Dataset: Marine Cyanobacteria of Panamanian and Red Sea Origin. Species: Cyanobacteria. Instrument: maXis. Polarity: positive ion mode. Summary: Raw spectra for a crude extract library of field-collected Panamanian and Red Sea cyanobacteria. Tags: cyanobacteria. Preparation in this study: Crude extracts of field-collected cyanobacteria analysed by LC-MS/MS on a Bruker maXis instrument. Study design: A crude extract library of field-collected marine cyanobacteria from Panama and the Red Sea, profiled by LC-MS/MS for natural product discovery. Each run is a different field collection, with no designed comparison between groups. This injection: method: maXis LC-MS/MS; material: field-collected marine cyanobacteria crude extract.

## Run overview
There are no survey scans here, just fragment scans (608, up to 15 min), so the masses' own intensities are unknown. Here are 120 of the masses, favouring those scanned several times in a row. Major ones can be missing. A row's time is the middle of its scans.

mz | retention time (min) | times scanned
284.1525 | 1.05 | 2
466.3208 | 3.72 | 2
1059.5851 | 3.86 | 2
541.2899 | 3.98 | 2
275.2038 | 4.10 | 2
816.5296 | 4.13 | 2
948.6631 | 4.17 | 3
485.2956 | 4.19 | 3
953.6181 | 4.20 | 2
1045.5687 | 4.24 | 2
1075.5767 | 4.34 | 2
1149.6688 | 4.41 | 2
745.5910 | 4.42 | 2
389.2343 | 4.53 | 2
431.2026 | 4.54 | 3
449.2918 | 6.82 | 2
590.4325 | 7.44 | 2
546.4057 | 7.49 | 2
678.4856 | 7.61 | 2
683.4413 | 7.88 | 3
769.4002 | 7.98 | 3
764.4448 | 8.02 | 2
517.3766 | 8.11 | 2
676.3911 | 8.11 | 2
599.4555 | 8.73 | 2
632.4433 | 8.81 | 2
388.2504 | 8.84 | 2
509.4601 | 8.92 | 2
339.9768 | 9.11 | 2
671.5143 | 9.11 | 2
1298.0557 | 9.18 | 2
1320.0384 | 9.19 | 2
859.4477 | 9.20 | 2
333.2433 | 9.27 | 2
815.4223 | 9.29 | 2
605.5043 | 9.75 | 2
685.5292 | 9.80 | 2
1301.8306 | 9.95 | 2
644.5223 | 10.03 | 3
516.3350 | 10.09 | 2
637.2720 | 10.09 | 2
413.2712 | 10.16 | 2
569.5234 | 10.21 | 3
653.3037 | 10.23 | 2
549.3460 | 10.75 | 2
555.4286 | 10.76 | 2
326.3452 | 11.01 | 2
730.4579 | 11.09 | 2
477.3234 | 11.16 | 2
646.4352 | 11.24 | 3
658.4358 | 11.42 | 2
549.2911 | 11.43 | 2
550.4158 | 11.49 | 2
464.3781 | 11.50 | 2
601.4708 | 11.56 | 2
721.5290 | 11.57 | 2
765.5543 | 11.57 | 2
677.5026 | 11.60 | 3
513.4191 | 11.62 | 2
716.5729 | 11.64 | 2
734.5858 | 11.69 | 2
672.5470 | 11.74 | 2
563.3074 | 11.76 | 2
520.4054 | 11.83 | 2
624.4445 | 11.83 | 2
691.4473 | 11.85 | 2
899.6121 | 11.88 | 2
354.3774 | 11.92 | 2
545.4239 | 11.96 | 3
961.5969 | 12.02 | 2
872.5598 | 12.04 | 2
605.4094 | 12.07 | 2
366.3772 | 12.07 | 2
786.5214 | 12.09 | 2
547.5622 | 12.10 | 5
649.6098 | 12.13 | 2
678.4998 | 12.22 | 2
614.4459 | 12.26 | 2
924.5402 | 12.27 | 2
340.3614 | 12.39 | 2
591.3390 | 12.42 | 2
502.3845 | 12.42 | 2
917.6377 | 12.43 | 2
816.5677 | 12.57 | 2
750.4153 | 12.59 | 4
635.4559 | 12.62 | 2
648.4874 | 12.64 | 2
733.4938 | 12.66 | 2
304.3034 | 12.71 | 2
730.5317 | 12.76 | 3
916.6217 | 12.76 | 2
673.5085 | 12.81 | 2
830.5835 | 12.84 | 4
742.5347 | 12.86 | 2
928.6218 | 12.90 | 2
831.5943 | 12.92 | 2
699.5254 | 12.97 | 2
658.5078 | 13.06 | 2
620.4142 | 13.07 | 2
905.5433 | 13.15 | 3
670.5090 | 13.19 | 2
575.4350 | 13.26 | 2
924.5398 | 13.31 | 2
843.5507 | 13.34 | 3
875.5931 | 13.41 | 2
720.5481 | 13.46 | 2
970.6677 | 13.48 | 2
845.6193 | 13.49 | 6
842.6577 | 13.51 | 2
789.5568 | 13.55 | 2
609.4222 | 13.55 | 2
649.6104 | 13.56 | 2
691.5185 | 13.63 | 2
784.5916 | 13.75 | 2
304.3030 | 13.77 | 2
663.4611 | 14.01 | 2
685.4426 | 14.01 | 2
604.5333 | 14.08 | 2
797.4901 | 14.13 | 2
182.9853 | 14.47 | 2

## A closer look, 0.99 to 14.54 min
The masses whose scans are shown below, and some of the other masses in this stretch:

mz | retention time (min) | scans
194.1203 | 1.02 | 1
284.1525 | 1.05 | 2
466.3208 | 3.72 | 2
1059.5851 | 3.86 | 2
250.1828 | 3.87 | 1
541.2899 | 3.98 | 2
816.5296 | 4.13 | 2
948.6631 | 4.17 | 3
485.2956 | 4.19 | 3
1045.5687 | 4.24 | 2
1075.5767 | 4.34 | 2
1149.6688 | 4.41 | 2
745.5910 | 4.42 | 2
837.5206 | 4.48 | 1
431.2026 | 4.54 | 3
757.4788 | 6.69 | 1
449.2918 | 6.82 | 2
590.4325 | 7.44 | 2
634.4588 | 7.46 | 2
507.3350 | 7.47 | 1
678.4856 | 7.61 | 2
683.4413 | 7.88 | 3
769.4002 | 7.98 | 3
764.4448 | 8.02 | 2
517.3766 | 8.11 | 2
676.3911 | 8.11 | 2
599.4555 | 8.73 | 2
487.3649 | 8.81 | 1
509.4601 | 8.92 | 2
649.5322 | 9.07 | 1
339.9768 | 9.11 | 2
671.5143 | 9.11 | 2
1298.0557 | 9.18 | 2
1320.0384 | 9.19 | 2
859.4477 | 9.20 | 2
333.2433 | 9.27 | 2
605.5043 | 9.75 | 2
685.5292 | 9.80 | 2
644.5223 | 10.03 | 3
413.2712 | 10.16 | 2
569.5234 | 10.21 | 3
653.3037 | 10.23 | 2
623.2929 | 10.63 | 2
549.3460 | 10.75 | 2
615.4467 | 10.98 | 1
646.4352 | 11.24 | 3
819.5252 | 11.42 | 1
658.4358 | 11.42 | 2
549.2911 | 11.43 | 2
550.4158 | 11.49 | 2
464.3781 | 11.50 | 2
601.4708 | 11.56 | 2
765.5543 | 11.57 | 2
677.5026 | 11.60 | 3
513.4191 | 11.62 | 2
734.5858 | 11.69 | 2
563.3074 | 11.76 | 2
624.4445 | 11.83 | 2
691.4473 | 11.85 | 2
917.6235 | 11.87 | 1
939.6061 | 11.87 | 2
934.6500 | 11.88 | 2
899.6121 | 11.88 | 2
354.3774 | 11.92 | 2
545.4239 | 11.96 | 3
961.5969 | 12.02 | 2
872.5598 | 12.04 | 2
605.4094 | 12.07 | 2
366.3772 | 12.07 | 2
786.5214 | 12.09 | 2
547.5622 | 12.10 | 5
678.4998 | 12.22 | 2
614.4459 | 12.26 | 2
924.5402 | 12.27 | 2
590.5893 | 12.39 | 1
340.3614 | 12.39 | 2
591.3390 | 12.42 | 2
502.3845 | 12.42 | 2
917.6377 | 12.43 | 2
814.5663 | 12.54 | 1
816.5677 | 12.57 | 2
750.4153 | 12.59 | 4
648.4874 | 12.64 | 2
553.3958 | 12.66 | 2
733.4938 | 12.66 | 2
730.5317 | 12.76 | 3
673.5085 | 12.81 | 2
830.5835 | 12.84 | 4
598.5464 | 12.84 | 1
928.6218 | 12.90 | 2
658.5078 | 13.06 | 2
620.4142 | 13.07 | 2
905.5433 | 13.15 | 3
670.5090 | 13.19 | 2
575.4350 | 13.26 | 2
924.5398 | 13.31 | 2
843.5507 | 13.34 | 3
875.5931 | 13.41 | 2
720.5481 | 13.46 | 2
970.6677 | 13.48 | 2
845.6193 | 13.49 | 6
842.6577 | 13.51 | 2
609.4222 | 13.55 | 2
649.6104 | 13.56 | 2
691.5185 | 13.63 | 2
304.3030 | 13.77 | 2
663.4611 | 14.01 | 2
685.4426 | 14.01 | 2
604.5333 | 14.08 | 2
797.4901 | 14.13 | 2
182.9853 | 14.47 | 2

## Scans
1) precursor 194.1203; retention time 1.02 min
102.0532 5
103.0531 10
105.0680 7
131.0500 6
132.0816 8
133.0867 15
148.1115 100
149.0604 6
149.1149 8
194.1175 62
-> Likely formula C11H15NO2 ([M+H]+, ion C11H16NO2+).
Peak assignments: 102.0532 C4H8NO2+ loss of C7H8 | 103.0531 C8H7+ loss of C3H9NO2 | 105.0680 C8H9+ loss of C3H7NO2 | 131.0500 C9H7O+ | 132.0816 C9H10N+ loss of C2H6O2 | 148.1115 C10H14N+ loss of CH2O2 | 149.0604 C9H9O2+ loss of C2H7N | 194.1175 precursor

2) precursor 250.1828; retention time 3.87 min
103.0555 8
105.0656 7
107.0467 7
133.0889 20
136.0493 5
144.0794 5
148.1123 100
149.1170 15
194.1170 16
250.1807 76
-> Best ion formula, uncertain: C15H24NO2+.
Peak assignments: 103.0555 C8H7+ loss of C7H17NO2 | 148.1123 C10H14N+ loss of C5H10O2 | 194.1170 C11H16NO2+ loss of C4H8 | 250.1807 precursor

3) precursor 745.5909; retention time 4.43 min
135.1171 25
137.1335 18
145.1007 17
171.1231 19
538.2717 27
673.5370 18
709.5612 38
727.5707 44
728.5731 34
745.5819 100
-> Likely formula C42H80O10 ([M+H]+, ion C42H81O10+). A better scan would help confirm this.
Peak assignments: 135.1171 C10H15+ | 137.1335 C10H17+ | 145.1007 C11H13+ | 673.5370 C42H73O6+ | 709.5612 C42H77O8+ loss of 2 H2O | 727.5707 C42H79O9+ loss of H2O | 745.5819 precursor

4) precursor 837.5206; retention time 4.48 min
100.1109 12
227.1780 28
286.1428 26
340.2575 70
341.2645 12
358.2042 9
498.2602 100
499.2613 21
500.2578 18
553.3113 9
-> [M+H]+ of C45H68N6O9; probably Dolastatin 15, COC1=CC(=O)N(C(=O)C(OC(=O)C2CCCN2C(=O)C2CCCN2C(=O)C(C(C)C)N(C)C(=O)C(NC(=O)C(C(C)C)N(C)C)C(C)C)C(C)C)C1Cc1ccccc1 or a near isomer.
Peak assignments: 100.1109 C6H14N+ | 341.2645 C16H33N6O2+

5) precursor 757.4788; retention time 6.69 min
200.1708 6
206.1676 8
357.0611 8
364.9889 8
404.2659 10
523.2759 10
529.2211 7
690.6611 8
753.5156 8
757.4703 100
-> Best ion formula, uncertain: C38H70NaO13+. This ion alone may not settle the call.

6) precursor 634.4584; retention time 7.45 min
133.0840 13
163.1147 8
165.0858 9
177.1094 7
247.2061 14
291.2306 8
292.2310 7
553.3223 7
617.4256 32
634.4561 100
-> [M+NH4]+ of C33H60O10; best candidate, uncertain: Nonoxynol-9, CCCCCCCCCc1ccc(OCCOCCOCCOCCOCCOCCOCCOCCOCCO)cc1.

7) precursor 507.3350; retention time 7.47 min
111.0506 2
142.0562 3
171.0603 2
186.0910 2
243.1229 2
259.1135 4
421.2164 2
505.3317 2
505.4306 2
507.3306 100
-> Best ion formula, uncertain: C29H47O7+. A better scan would help confirm this.

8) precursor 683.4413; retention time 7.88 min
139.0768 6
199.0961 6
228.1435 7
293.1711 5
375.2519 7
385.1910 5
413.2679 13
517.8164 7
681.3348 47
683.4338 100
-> Best ion formula, uncertain: C35H64NaO11+. This ion alone may not settle the call.

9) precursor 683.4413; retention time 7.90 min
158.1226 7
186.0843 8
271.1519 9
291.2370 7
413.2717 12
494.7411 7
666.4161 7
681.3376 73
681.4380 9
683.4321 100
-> Best ion formula, uncertain: C35H64NaO11+. This ion alone may not settle the call.

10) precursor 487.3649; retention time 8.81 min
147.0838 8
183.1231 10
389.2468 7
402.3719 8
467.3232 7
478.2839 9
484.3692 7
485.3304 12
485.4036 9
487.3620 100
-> Best ion formula, uncertain: C25H52NaO7+. This ion alone may not settle the call.

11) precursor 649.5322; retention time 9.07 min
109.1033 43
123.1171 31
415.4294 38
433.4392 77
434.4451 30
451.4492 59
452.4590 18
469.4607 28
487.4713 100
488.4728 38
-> Likely formula C36H72O9 ([M+H]+, ion C36H73O9+).
Chance of each structure for C36H72O9 [M+H]+: 1-(O-glucopyranosyl)-(1,3R,27S,29R)-triacontanetetrol, CC(O)CC(O)CCCCCCCCCCCCCCCCCCCCCCCC(O)CCOC1OC(CO)C(O)C(O)C1O (44%) | none of these (56%)
Peak assignments: 123.1171 C9H15+ | 451.4492 C30H59O2+ loss of C6H14O7 | 469.4607 C30H61O3+ loss of C6H12O6 | 487.4713 C30H63O4+ loss of C6H10O5

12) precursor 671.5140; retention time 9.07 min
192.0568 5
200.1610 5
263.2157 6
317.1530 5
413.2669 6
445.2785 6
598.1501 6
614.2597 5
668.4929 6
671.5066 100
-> Appears at about the same time as scan 11, and together they fit one molecule, C36H72O9, as [M+H]+ there and [M+Na]+ here. So this ion is probably C36H72NaO9+.

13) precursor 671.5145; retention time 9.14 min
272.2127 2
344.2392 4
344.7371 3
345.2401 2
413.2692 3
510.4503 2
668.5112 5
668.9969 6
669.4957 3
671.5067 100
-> Appears at about the same time as scan 11, and together they fit one molecule, C36H72O9, as [M+H]+ there and [M+Na]+ here. That would make the ion C36H72NaO9+.

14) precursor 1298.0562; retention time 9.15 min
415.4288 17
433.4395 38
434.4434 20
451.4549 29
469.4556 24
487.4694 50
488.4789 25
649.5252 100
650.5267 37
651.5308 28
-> Best ion formula, uncertain: C72H145O18+. This ion alone may not settle the call. Some main peaks are unassigned, so the spectrum may be mixed.

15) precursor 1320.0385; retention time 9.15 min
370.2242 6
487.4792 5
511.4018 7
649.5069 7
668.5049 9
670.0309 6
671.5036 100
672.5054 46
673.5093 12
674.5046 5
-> Best ion formula, uncertain: C72H144NaO18+. This ion alone may not settle the call. Some main peaks are unassigned, so the spectrum may be mixed.

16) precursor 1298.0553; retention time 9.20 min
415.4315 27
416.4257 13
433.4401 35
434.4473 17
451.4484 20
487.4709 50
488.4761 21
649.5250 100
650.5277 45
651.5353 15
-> Best ion formula, uncertain: C72H145O18+. This ion alone may not settle the call. Some main peaks are unassigned, so the spectrum may be mixed.

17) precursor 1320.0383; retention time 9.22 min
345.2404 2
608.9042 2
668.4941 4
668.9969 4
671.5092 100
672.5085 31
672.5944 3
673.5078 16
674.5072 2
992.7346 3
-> Best ion formula, uncertain: C72H144NaO18+. This ion alone may not settle the call. Some main peaks are unassigned, so the spectrum may be mixed.

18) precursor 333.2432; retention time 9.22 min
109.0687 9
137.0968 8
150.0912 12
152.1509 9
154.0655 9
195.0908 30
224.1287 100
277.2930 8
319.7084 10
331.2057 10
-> Best ion formula, uncertain: C21H33O3+. A better scan would help confirm this. Some main peaks are unassigned, so the spectrum may be mixed.

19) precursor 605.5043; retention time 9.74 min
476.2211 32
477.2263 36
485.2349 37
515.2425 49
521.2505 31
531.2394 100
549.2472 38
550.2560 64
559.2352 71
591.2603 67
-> Best ion formula, uncertain: C34H69O8+. A better scan would help confirm this. Some main peaks are unassigned, so the spectrum may be mixed.

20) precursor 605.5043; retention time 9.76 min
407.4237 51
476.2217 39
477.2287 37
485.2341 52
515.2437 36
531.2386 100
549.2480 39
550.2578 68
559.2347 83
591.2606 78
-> Best ion formula, uncertain: C34H69O8+. A better scan would help confirm this. Some main peaks are unassigned, so the spectrum may be mixed.

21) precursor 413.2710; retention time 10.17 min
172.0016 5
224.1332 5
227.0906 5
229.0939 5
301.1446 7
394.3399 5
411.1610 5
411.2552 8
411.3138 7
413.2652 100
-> Best ion formula, uncertain: C24H38NaO4+. This ion alone may not settle the call.

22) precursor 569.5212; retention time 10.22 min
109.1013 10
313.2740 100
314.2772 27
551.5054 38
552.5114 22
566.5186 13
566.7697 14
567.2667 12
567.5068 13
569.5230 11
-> Best ion formula, uncertain: C35H69O5+.
Peak assignments: 109.1013 C8H13+ | 313.2740 C19H37O3+ | 551.5054 C35H67O4+ loss of H2O

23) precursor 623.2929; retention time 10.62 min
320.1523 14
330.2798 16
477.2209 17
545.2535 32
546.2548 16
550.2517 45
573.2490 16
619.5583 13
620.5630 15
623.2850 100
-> Likely formula C36H38N4O6 ([M+H]+, ion C36H39N4O6+). A better scan would help confirm this.
Peak assignments: 477.2209 C31H29N2O3+ loss of C5H10N2O3 | 545.2535 C34H33N4O3+ loss of C2H6O3 | 573.2490 C35H33N4O4+ | 623.2850 precursor

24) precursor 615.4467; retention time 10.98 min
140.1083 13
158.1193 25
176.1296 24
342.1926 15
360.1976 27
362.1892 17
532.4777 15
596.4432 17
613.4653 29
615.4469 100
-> Likely siloxane background ion. A better scan would help confirm this.

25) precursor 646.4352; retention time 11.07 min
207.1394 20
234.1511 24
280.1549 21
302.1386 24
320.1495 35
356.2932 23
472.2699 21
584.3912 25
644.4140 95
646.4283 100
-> Best ion formula, uncertain: C35H61NNaO8+. A better scan would help confirm this.
Peak assignments: 207.1394 C13H19O2+ | 234.1511 C14H20NO2+ | 472.2699 C25H39NNaO6+ loss of C10H22O2 | 646.4283 precursor

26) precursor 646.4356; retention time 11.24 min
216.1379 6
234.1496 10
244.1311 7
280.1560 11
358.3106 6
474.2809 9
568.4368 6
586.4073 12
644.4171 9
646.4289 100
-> Best ion formula, uncertain: C35H61NNaO8+. A better scan would help confirm this.
Peak assignments: 234.1496 C14H20NO2+ | 280.1560 C15H22NO4+ | 474.2809 C25H41NNaO6+ loss of C10H20O2 | 568.4368 C34H59NNaO4+ loss of CH2O4 | 586.4073 C33H57NNaO6+ loss of C2H4O2 | 646.4289 precursor

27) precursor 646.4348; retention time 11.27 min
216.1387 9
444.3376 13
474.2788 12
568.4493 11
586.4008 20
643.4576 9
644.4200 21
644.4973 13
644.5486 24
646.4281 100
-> Best ion formula, uncertain: C35H61NNaO8+. A better scan would help confirm this.

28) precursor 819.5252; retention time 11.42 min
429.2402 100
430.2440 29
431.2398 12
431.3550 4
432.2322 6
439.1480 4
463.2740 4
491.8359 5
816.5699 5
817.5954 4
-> Likely formula C44H76O12 ([M+Na]+, ion C44H76NaO12+). A better scan would help confirm this.
Peak assignments: 463.2740 C26H39O7+

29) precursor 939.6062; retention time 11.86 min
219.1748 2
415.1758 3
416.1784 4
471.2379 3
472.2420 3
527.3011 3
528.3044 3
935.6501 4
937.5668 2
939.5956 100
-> Best ion formula, uncertain: C56H84NaO10+. A better scan would help confirm this.
Chance of each structure for C56H84O10 [M+Na]+: CC(C)(C)c1cc(CCC(=O)OCC(CO)(COC(=O)CCc2cc(C(C)(C)C)c(O)c(C(C)(C)C)c2)COC(=O)CCc2cc(C(C)(C)C)c(O)c(C(C)(C)C)c2)cc(C(C)(C)C)c1O (27%) | COCC(COC(=O)CCc1cc(C(C)C)c(O)c(C(C)(C)C)c1)(COC(=O)CCc1cc(C(C)(C)C)c(O)c(C(C)(C)C)c1)COC(=O)CCc1cc(C(C)(C)C)c(O)c(C(C)(C)C)c1 (5%) | none of these (68%)
Peak assignments: 219.1748 C15H23O+ | 939.5956 precursor

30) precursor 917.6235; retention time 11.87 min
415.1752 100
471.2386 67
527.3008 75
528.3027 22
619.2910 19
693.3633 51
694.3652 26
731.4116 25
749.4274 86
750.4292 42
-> [M+H]+ of C56H84O10; best candidate, uncertain: CC(C)(C)c1cc(CCC(=O)OCC(CO)(COC(=O)CCc2cc(C(C)(C)C)c(O)c(C(C)(C)C)c2)COC(=O)CCc2cc(C(C)(C)C)c(O)c(C(C)(C)C)c2)cc(C(C)(C)C)c1O.
Chance of each structure for C56H84O10 [M+H]+: CC(C)(C)c1cc(CCC(=O)OCC(CO)(COC(=O)CCc2cc(C(C)(C)C)c(O)c(C(C)(C)C)c2)COC(=O)CCc2cc(C(C)(C)C)c(O)c(C(C)(C)C)c2)cc(C(C)(C)C)c1O (57%) | none of these (43%)
Peak assignments: 415.1752 C23H27O7+ | 471.2386 C27H35O7+ | 527.3008 C31H43O7+ | 619.2910 C36H43O9+ | 693.3633 C40H53O10+ | 731.4116 C44H59O9+ loss of C12H26O | 749.4274 C44H61O10+ loss of C12H24

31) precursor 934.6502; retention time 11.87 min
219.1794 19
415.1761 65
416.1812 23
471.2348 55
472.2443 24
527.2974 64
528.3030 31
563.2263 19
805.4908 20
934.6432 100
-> Elutes with scan 30, and together they fit one molecule, C56H84O10, as [M+H]+ there and [M+NH4]+ here. So this ion is probably C56H88NO10+.
Peak assignments: 415.1761 C23H27O7+ | 472.2443 C30H34NO4+ | 527.2974 C31H43O7+ | 805.4908 C48H69O10+ loss of C8H19N | 934.6432 precursor

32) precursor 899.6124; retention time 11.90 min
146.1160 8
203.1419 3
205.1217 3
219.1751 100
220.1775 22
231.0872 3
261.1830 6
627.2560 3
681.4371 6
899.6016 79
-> Best ion formula, uncertain: C56H83O9+.
Chance of each structure for C56H84O10 [M+H-H2O]+: CC(C)(C)c1cc(CCC(=O)OCC(CO)(COC(=O)CCc2cc(C(C)(C)C)c(O)c(C(C)(C)C)c2)COC(=O)CCc2cc(C(C)(C)C)c(O)c(C(C)(C)C)c2)cc(C(C)(C)C)c1O (32%) | none of these (68%)
Peak assignments: 219.1751 C15H23O+ | 261.1830 C17H25O2+ | 681.4371 C41H61O8+ | 899.6016 precursor

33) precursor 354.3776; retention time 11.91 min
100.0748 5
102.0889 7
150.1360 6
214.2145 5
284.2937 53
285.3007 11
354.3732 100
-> Likely formula C23H47NO ([M+H]+, ion C23H48NO+).
Peak assignments: 100.0748 C5H10NO+ | 214.2145 C13H28NO+ loss of C10H20 | 284.2937 C18H38NO+ loss of C5H10 | 354.3732 precursor

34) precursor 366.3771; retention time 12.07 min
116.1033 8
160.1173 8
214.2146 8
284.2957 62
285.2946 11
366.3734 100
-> [M+H]+ of C24H47NO; probably N-cyclohexyloctadecanamide, CCCCCCCCCCCCCCCCCC(=O)NC1CCCCC1 or a near isomer. A better scan would help confirm this.
Peak assignments: 214.2146 C13H28NO+ loss of C11H20 | 284.2957 C18H38NO+ loss of C6H10 | 366.3734 precursor

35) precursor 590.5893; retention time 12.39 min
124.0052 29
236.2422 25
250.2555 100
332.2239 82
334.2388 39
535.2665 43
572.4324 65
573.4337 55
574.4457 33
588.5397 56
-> Tentatively the lipid Cer 39:1;O2 (C39H77NO3, [M+H-H2O]+). Some main peaks are unassigned, so the spectrum may be mixed.

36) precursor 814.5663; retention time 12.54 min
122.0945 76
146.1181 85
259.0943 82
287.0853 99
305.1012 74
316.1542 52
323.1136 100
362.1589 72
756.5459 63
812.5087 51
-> Best ion formula, uncertain: C44H80NO12+. This ion alone may not settle the call.
Peak assignments: 259.0943 C15H15O4+ | 305.1012 C16H17O6+ | 316.1542 C18H22NO4+ | 323.1136 C16H19O7+ | 362.1589 C19H24NO6+

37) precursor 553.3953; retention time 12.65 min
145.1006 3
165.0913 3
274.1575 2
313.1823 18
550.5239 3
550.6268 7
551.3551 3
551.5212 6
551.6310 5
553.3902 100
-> The ion is C30H58NaO5S+. This ion alone may not settle the call.

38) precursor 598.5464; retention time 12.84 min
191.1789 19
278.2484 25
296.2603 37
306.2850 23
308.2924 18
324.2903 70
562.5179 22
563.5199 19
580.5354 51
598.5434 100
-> Best ion formula, uncertain: C36H72NO5+.
Peak assignments: 191.1789 C14H23+ | 278.2484 C18H32NO+ | 296.2603 C18H34NO2+ | 308.2924 C20H38NO+ | 324.2903 C20H38NO2+ | 562.5179 C36H68NO3+ loss of 2 H2O | 580.5354 C36H70NO4+ loss of H2O | 598.5434 precursor

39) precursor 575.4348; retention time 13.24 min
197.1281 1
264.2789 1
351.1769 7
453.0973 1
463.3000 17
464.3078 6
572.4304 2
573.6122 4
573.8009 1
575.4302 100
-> Likely formula C33H60O6 ([M+Na]+, ion C33H60NaO6+).
Chance of each structure for C33H60O6 [M+Na]+: tris(2-ethylhexyl) cyclohexane-1,2,4-tricarboxylate, CCCCC(CC)COC(=O)C1CCC(C(=O)OCC(CC)CCCC)C(C(=O)OCC(CC)CCCC)C1 (18%) | tris(2-ethylhexyl) cyclohexane-1,3,5-tricarboxylate, CCCCC(CC)COC(=O)C1CC(C(=O)OCC(CC)CCCC)CC(C(=O)OCC(CC)CCCC)C1 (10%) | tris(2-ethylhexyl) cyclohexane-1,2,3-tricarboxylate, CCCCC(CC)COC(=O)C1CCCC(C(=O)OCC(CC)CCCC)C1C(=O)OCC(CC)CCCC (4%) | tris(6-methylheptyl) cyclohexane-1,2,4-tricarboxylate, CC(C)CCCCCOC(=O)C1CCC(C(=O)OCCCCCC(C)C)C(C(=O)OCCCCCC(C)C)C1 (3%) | none of these (65%)
Peak assignments: 351.1769 C17H28NaO6+ | 463.3000 C25H44NaO6+ loss of C8H16 | 575.4302 precursor

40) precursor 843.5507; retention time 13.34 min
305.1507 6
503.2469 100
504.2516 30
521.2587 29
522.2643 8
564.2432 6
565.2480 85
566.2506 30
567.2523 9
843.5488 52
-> Best ion formula, uncertain: C53H71N4O5+. A better scan would help confirm this.
Chance of each structure for C53H70N4O5 [M+H]+: Aristophyll-C, C=Cc1c(C)c2cc3nc(c4c5[nH]c(cc6nc(cc1[nH]2)C(C)=C6CC)c(C)c5C(=O)OC4=O)C(CCC(=O)OCC=C(C)CCCC(C)CCCC(C)CCCC(C)C)C3C (25%) | C=CC1=C(C)c2cc3[nH]c(c4c5[nH]c(cc6nc(cc1n2)C(C)=C6CC)c(C)c5C(=O)OC4=O)C(CCC(=O)OCC(C)=CCCC(C)CCCC(C)CCCC(C)CC)C3C (3%) | none of these (72%)
Peak assignments: 503.2469 C32H31N4O2+ | 521.2587 C32H33N4O3+ | 564.2432 C34H34N3O5+ | 565.2480 C33H33N4O5+ | 843.5488 precursor

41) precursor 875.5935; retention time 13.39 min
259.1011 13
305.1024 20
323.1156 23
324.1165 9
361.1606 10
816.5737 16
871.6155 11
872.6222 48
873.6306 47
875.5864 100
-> Best ion formula, uncertain: C48H84NaO12+.
Peak assignments: 259.1011 C8H19O9+ | 323.1156 C16H19O7+ | 875.5864 precursor

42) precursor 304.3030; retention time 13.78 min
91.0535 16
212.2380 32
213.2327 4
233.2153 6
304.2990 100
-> Best ion formula, uncertain: C21H38N+.
Peak assignments: 91.0535 C7H7+ | 212.2380 C14H30N+ loss of C7H8 | 304.2990 precursor

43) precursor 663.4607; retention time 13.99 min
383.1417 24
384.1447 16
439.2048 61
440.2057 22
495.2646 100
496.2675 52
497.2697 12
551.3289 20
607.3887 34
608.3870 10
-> Likely Tris(2,4-di-tert-butylphenyl)phosphate, CC(C)(C)c1ccc(OP(=O)(Oc2ccc(C(C)(C)C)cc2C(C)(C)C)Oc2ccc(C(C)(C)C)cc2C(C)(C)C)c(C(C)(C)C)c1 (C42H63O4P, [M+H]+).
Chance of each structure for C42H63O4P [M+H]+: Tris(2,4-di-tert-butylphenyl)phosphate, CC(C)(C)c1ccc(OP(=O)(Oc2ccc(C(C)(C)C)cc2C(C)(C)C)Oc2ccc(C(C)(C)C)cc2C(C)(C)C)c(C(C)(C)C)c1 (74%) | none of these (26%)
Peak assignments: 383.1417 C22H24O4P+ | 439.2048 C26H32O4P+ | 495.2646 C30H40O4P+ loss of C12H24 | 551.3289 C34H48O4P+ loss of C8H16 | 607.3887 C38H56O4P+ loss of C4H8

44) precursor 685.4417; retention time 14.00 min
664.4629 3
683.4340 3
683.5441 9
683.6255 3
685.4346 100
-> Comes out with scan 43, and together they fit one molecule, C42H63O4P, as [M+H]+ there and [M+Na]+ here. That would make the ion C42H63NaO4P+.

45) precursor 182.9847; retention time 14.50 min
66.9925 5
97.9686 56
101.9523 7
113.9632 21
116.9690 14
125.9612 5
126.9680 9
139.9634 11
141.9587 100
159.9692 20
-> Likely inorganic or metal-containing ion.

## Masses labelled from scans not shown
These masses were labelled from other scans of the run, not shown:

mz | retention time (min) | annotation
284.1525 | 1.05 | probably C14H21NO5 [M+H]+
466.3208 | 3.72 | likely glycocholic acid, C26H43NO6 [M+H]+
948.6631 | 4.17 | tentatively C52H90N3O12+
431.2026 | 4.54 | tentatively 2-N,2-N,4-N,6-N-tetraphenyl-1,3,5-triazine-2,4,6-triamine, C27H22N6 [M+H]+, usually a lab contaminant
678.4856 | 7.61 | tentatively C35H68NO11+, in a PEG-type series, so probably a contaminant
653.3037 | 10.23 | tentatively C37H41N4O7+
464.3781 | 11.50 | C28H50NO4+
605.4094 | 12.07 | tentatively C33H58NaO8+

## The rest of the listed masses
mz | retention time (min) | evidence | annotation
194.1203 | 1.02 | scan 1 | probably C11H15NO2 [M+H]+
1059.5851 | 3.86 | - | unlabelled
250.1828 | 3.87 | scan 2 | tentatively C15H24NO2+
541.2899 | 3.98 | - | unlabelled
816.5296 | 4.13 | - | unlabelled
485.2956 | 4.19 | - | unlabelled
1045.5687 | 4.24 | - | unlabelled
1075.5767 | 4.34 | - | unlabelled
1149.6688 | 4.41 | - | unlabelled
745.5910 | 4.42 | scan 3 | probably C42H80O10 [M+H]+
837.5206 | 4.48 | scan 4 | likely Dolastatin 15 or an isomer, C45H68N6O9 [M+H]+
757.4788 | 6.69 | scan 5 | tentatively C38H70NaO13+
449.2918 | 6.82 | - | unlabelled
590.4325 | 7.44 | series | probably an ethoxylated polymer, in a series 44.026 Da apart in neutral mass
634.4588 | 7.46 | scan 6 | tentatively Nonoxynol-9, C33H60O10 [M+NH4]+, usually a lab contaminant
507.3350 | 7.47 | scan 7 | tentatively C29H47O7+, in a PEG-type series, so probably a contaminant
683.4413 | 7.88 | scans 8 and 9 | tentatively C35H64NaO11+
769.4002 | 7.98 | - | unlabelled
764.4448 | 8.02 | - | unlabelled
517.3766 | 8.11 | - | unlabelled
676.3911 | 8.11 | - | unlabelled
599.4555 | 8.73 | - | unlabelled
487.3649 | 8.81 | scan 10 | tentatively C25H52NaO7+
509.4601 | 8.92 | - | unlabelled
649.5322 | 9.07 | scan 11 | probably C36H72O9 [M+H]+
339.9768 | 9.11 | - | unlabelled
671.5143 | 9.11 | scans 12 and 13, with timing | probably [M+Na]+ of the molecule that gives 649.5322 (C36H72O9)
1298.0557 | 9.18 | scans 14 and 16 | tentatively C72H145O18+ (the spectrum may be mixed)
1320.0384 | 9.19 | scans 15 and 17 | tentatively C72H144NaO18+ (the spectrum may be mixed)
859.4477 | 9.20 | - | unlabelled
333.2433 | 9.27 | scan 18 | tentatively C21H33O3+ (the spectrum may be mixed)
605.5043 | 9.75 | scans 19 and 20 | tentatively C34H69O8+ (the spectrum may be mixed)
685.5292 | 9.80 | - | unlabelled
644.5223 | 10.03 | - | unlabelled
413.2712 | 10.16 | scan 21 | tentatively C24H38NaO4+
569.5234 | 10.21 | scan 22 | tentatively C35H69O5+
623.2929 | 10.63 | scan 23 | probably C36H38N4O6 [M+H]+
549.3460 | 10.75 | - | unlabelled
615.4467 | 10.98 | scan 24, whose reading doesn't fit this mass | unlabelled
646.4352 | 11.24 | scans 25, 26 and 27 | tentatively C35H61NNaO8+
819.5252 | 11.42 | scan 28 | probably C44H76O12 [M+Na]+
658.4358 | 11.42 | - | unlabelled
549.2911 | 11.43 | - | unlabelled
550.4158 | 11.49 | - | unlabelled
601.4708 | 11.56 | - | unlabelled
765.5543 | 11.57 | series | probably an ethoxylated polymer, in a series 44.026 Da apart in neutral mass
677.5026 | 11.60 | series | probably an ethoxylated polymer, in a series 44.026 Da apart in neutral mass
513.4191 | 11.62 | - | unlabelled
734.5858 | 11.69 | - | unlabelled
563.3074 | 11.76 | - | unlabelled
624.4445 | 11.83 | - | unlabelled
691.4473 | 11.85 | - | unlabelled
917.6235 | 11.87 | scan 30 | tentatively CC(C)(C)c1cc(CCC(=O)OCC(CO)(COC(=O)CCc2cc(C(C)(C)C)c(O)c(C(C)(C)C)c2)COC(=O)CCc2cc(C(C)(C)C)c(O)c(C(C)(C)C)c2)cc(C(C)(C)C)c1O, C56H84O10 [M+H]+, usually a lab contaminant
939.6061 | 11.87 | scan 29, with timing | probably [M+Na]+ of the molecule that gives 917.6235 (C56H84O10), usually a lab contaminant
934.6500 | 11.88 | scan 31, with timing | probably [M+NH4]+ of the molecule that gives 917.6235 (C56H84O10), usually a lab contaminant
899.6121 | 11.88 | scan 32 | tentatively C56H83O9+
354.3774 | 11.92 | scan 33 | probably C23H47NO [M+H]+
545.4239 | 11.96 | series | probably an ethoxylated polymer, in a series 44.026 Da apart in neutral mass
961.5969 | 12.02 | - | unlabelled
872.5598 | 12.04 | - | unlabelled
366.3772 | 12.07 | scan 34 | likely N-cyclohexyloctadecanamide or an isomer, C24H47NO [M+H]+, usually a lab contaminant
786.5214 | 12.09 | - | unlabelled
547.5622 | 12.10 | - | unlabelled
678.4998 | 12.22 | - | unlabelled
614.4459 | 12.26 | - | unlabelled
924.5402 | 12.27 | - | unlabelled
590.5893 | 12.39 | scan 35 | tentatively Cer 39:1;O2, C39H77NO3 [M+H-H2O]+ (the spectrum may be mixed)
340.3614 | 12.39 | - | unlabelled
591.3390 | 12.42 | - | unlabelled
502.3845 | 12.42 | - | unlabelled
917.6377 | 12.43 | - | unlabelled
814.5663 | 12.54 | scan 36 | tentatively C44H80NO12+
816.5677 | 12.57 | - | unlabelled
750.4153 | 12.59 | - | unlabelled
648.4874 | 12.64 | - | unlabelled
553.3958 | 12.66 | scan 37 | probably C30H58NaO5S+
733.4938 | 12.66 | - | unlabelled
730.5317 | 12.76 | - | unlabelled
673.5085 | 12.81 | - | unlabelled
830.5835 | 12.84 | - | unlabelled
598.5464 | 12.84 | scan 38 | tentatively C36H72NO5+
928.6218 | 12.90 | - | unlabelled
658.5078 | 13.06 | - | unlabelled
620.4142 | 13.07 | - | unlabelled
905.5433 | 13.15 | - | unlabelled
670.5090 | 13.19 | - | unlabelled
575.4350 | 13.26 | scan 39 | probably C33H60O6 [M+Na]+
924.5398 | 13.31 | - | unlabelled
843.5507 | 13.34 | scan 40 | tentatively C53H71N4O5+
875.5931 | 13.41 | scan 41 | tentatively C48H84NaO12+
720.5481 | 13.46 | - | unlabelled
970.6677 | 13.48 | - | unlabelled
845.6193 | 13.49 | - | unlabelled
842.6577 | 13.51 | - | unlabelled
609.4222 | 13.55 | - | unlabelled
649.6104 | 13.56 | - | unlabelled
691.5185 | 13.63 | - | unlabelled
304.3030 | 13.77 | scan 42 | tentatively C21H38N+
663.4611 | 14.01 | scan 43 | likely Tris(2,4-di-tert-butylphenyl)phosphate, C42H63O4P [M+H]+, usually a lab contaminant
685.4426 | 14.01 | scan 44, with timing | probably [M+Na]+ of the molecule that gives 663.4611 (likely Tris(2,4-di-tert-butylphenyl)phosphate), usually a lab contaminant
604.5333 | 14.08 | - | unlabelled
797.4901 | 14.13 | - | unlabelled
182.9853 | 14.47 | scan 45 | probably an inorganic or metal-containing ion

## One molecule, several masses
- At 9.07 min, 2 masses probably come from one molecule, C36H72O9: 649.5322 [M+H]+ and 671.5143 [M+Na]+.
- At 11.87 min, 3 masses probably come from one molecule, tentatively CC(C)(C)c1cc(CCC(=O)OCC(CO)(COC(=O)CCc2cc(C(C)(C)C)c(O)c(C(C)(C)C)c2)COC(=O)CCc2cc(C(C)(C)C)c(O)c(C(C)(C)C)c2)cc(C(C)(C)C)c1O (C56H84O10), usually a lab contaminant: 917.6235 [M+H]+, 939.6061 [M+Na]+ and 934.6500 [M+NH4]+.
- At 14.01 min, 2 masses probably come from one molecule, likely Tris(2,4-di-tert-butylphenyl)phosphate (C42H63O4P), usually a lab contaminant: 663.4611 [M+H]+ and 685.4426 [M+Na]+.